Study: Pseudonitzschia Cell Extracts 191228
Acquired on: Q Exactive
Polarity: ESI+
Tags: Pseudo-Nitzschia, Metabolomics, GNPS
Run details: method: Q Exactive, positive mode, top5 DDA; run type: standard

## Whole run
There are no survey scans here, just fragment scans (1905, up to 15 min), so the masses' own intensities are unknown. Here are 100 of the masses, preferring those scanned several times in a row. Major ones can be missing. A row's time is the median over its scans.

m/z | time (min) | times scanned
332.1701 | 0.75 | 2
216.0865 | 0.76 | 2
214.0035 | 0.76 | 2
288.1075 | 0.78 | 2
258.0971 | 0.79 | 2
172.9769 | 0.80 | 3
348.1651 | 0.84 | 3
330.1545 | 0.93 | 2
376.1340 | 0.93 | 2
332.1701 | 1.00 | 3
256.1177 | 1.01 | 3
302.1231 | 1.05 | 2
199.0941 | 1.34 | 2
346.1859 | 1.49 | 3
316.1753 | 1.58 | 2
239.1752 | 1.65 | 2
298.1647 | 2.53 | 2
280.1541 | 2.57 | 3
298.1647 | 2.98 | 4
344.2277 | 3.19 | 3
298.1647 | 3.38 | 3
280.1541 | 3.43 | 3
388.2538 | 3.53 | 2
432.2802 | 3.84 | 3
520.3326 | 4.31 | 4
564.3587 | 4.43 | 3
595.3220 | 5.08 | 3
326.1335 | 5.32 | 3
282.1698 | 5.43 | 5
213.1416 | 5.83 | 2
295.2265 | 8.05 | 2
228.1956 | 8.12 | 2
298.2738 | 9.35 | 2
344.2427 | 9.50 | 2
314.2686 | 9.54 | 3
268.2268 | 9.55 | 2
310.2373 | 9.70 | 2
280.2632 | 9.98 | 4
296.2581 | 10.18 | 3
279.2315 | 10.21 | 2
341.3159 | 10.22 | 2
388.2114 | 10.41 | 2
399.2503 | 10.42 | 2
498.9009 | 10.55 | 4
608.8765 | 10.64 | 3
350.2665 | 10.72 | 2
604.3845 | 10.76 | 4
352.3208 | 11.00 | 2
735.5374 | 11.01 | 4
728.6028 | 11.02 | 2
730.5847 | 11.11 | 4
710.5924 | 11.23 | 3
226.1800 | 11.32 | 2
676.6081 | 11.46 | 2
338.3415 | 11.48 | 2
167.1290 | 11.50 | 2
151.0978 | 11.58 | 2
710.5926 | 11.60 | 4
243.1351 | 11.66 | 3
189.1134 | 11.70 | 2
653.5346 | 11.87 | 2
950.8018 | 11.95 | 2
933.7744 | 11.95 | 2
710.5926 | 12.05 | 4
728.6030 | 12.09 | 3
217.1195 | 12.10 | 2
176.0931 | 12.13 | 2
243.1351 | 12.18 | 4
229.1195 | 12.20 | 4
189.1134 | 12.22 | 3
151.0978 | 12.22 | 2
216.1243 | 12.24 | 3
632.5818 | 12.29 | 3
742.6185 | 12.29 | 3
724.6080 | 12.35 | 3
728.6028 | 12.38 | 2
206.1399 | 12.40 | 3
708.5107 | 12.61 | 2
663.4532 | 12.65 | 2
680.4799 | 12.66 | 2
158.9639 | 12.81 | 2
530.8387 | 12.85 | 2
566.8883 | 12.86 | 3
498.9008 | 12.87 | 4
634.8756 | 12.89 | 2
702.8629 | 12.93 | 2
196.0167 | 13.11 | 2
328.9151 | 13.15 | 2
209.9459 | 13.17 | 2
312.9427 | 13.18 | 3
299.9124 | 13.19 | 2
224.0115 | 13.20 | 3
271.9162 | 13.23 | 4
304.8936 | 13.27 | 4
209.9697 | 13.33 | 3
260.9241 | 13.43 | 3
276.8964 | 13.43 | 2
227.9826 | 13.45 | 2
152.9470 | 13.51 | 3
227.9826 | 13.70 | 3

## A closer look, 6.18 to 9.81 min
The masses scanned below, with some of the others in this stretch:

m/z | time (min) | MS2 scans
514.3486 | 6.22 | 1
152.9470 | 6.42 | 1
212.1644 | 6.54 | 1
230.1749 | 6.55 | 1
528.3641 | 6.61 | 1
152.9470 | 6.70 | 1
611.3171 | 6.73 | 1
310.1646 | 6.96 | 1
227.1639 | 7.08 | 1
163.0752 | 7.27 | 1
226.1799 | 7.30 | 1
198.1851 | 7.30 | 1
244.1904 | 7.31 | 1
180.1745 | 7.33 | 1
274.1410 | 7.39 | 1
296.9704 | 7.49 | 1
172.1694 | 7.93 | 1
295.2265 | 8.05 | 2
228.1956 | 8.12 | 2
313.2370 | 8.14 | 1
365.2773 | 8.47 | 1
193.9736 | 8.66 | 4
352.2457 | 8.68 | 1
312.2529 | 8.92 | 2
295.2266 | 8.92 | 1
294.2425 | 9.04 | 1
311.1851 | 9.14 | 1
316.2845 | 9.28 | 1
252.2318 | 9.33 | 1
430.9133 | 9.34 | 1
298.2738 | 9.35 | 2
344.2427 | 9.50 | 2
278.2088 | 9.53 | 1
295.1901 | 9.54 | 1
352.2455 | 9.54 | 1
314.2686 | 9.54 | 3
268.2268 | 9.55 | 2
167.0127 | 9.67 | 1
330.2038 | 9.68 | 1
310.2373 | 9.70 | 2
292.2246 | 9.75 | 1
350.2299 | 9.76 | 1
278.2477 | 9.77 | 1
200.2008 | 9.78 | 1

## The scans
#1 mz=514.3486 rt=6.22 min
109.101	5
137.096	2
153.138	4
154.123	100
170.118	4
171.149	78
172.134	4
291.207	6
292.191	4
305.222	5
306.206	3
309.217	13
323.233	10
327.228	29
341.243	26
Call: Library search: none. Candidate ion formulas, none certain: C26H48N3O7+, score 0.13.

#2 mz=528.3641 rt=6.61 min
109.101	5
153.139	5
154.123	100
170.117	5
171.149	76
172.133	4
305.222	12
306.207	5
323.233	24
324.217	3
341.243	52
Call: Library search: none. Candidate ion formulas, none certain: C27H50N3O7+, score 0.26.

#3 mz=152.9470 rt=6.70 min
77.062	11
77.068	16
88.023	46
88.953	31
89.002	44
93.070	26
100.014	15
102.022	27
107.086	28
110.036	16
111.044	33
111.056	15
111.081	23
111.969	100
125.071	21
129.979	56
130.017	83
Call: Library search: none. No formula scored well.

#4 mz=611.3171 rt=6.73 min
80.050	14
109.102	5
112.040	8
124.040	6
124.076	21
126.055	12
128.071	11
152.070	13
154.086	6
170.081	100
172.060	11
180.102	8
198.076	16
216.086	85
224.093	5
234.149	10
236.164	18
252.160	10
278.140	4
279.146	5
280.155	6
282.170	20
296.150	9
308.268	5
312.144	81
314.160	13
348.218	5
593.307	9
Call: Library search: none. No formula scored well.

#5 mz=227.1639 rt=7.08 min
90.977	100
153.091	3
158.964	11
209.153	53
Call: Tentative composition C13H23O3+. Much of the strong signal is not assigned to this ion.

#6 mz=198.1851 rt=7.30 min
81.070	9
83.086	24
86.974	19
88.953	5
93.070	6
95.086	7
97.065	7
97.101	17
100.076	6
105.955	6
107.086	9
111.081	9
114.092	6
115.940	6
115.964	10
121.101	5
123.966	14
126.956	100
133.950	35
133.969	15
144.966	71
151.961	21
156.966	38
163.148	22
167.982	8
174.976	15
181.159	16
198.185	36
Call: Composition C12H24NO+; not identified further. This scan alone may not settle the call. Much of the strong signal is not assigned to this ion.

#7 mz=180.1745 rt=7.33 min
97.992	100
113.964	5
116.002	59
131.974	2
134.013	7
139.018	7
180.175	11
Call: Tentative composition C12H22N+. May be an in-source fragment. Much of the strong signal is not assigned to this ion.

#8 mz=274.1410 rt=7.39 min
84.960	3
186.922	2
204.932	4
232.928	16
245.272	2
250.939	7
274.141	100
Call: Composition C14H21NNaO3+; not identified further. This ion alone may not settle the call.

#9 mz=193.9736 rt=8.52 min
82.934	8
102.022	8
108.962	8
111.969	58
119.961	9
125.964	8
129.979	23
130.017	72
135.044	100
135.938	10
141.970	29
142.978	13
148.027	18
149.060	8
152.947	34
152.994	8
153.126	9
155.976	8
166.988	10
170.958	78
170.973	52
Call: Reads as inorganic or metal-containing ion. This scan alone may not settle the call. Estimated probability 0.78.

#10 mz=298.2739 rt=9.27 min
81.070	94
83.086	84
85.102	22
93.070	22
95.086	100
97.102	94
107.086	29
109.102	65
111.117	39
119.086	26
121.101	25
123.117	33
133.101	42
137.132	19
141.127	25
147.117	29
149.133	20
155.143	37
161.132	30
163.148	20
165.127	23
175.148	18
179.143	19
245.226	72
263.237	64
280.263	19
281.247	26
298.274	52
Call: Assigned product ions: 245.226 C18H29+, 109.102 C8H13+, 97.102 C7H13+, 95.086 C7H11+, 83.086 C6H11+, 81.070 C6H9+. Composition C18H36NO2+; not identified further. Estimated probability 1.00. Class: Fatty Acyls.

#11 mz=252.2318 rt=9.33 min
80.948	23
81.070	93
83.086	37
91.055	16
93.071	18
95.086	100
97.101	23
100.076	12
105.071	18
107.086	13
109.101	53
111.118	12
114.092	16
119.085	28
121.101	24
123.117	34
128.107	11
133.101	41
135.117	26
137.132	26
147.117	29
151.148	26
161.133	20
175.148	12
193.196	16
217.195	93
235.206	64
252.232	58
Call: Peaks explained: 217.195 C16H25+, 95.086 C7H11+. Ion C16H30NO+, likely [M+H]+ of C16H29NO; structure open. Estimated probability 0.80.

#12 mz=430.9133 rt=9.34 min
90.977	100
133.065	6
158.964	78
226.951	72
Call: Reads as salt cluster ion. Estimated probability 0.84.

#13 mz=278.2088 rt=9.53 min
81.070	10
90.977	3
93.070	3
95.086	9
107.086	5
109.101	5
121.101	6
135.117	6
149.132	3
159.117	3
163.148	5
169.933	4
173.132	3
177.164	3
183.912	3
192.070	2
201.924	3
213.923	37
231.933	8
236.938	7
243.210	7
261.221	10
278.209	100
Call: Composition C15H29NNaO2+; not identified further. This ion alone may not settle the call.

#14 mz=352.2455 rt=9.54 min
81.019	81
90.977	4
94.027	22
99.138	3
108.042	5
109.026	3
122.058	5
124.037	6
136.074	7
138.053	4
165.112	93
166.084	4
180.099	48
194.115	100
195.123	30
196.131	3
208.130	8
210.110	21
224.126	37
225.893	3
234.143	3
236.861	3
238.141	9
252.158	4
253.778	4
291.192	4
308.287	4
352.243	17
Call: Fragment formulas: 224.126 C10H19NNaO3+, 194.115 C9H17NNaO2+, 180.099 C8H15NNaO2+, 165.112 C7H17O4+. Ion C18H35NNaO4+, likely [M+Na]+ of C18H35NO4; structure open. Estimated probability 0.73.
Structure candidates for C18H35NO4 [M+Na]+, most likely first:
  CCCCCCCCC1OOC(CCCCCCCC(N)=O)O1 (in silico) (0.19)
  not listed (0.81)

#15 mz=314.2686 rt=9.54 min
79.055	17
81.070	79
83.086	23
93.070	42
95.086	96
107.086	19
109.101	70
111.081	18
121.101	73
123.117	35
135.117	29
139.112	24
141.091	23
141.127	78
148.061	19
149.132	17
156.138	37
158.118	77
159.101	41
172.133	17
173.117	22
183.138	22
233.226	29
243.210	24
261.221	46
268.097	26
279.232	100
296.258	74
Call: Fragments: 158.118 C8H16NO2+, 141.127 C9H17O+, 95.086 C7H11+, 81.070 C6H9+. Composition C18H36NO3+; not identified further. Estimated probability 1.00.

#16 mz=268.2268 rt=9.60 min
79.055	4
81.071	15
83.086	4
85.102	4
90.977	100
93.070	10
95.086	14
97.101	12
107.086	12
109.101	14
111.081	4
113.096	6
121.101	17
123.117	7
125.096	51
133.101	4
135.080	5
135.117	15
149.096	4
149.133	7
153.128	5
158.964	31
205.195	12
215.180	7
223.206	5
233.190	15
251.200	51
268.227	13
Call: Peaks explained: 251.200 C16H27O2+, 125.096 C8H13O+, 121.101 C9H13+. Tentative composition C16H30NO2+. Estimated probability 0.53.

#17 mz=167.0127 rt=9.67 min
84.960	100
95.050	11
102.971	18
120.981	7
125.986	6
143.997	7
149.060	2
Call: Reads as inorganic or metal-containing ion. Estimated probability 0.80.

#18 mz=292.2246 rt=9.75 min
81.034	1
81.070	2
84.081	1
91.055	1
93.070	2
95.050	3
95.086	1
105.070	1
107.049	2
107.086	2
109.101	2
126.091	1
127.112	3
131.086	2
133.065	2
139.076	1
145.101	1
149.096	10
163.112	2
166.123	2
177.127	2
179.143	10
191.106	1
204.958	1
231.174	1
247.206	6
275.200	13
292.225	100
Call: Composition C16H31NNaO2+; not identified further. This ion alone may not settle the call. Estimated probability 0.96.

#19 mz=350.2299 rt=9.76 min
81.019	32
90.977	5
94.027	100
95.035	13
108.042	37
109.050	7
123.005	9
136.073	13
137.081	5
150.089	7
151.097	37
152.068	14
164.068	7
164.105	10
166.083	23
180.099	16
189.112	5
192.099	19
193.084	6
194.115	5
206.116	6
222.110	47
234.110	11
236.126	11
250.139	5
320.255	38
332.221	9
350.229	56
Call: Fragments: 222.110 C10H17NNaO3+, 108.042 C4H7NNaO+, 94.027 C3H5NNaO+. Ion C18H33NNaO4+, likely [M+Na]+ of C18H33NO4; structure open. Estimated probability 0.80.

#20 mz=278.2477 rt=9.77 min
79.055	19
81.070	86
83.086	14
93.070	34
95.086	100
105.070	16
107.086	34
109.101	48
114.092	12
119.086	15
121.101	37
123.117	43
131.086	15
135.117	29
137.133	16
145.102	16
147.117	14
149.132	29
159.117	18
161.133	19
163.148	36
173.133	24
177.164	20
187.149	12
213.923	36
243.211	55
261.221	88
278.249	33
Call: Fragment formulas: 243.211 C18H27+, 109.101 C8H13+, 95.086 C7H11+, 81.070 C6H9+. Probably FA 18:3 amide, C18H31NO, as [M+H]+. Estimated probability 0.75.

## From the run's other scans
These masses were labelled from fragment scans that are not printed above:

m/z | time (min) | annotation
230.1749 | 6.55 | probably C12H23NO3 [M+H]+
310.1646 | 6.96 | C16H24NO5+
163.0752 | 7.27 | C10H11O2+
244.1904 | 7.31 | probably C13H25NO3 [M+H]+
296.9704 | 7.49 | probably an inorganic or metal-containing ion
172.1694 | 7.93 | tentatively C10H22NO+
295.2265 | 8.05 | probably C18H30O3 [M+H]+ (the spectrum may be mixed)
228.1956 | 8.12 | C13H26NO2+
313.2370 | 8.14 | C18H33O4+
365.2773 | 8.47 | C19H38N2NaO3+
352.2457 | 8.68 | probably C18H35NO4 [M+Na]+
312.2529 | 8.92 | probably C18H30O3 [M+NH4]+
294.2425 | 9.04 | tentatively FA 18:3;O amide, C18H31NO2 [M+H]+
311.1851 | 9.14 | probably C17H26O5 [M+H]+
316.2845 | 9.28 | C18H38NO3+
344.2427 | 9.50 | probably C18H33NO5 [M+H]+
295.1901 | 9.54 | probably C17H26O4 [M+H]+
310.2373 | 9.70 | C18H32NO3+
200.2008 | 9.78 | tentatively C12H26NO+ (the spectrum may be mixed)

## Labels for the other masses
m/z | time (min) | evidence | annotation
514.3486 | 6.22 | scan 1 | unknown
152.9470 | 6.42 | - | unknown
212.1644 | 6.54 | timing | probably [M+H-H2O]+ of the molecule that gives 230.1749 (C12H23NO3)
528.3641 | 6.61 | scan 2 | unknown
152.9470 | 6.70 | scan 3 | unknown
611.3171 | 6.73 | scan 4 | unknown
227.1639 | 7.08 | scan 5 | tentatively C13H23O3+ (the spectrum may be mixed)
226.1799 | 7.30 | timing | probably [M+H-H2O]+ of the molecule that gives 244.1904 (C13H25NO3)
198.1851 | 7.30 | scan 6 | probably C12H24NO+ (the spectrum may be mixed)
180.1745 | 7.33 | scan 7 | tentatively C12H22N+ (the spectrum may be mixed)
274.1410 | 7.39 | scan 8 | probably C14H21NNaO3+
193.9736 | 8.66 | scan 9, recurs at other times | probably an inorganic or metal-containing ion (perhaps background, or a peak's tail)
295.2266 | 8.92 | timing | probably [M+H]+ of the molecule that gives 312.2529 (C18H30O3)
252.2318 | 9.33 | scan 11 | probably C16H29NO [M+H]+
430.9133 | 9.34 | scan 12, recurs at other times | probably a salt cluster ion (perhaps background, or a peak's tail)
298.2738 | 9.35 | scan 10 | C18H36NO2+
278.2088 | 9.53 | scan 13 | probably C15H29NNaO2+
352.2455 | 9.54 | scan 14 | probably C18H35NO4 [M+Na]+
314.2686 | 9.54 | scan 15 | C18H36NO3+
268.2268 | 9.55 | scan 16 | tentatively C16H30NO2+
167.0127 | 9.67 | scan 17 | probably an inorganic or metal-containing ion
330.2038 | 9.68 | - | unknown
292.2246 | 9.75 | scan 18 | probably C16H31NNaO2+
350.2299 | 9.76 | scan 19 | probably C18H33NO4 [M+Na]+
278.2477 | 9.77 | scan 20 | likely FA 18:3 amide, C18H31NO [M+H]+

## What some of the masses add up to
- At 6.55 min, 2 masses probably come from one molecule, C12H23NO3: 230.1749 [M+H]+ and 212.1644 [M+H-H2O]+.
- At 7.31 min, 2 masses probably come from one molecule, C13H25NO3: 244.1904 [M+H]+ and 226.1799 [M+H-H2O]+.
- At 8.92 min, 2 masses probably come from one molecule, C18H30O3: 312.2529 [M+NH4]+ and 295.2266 [M+H]+.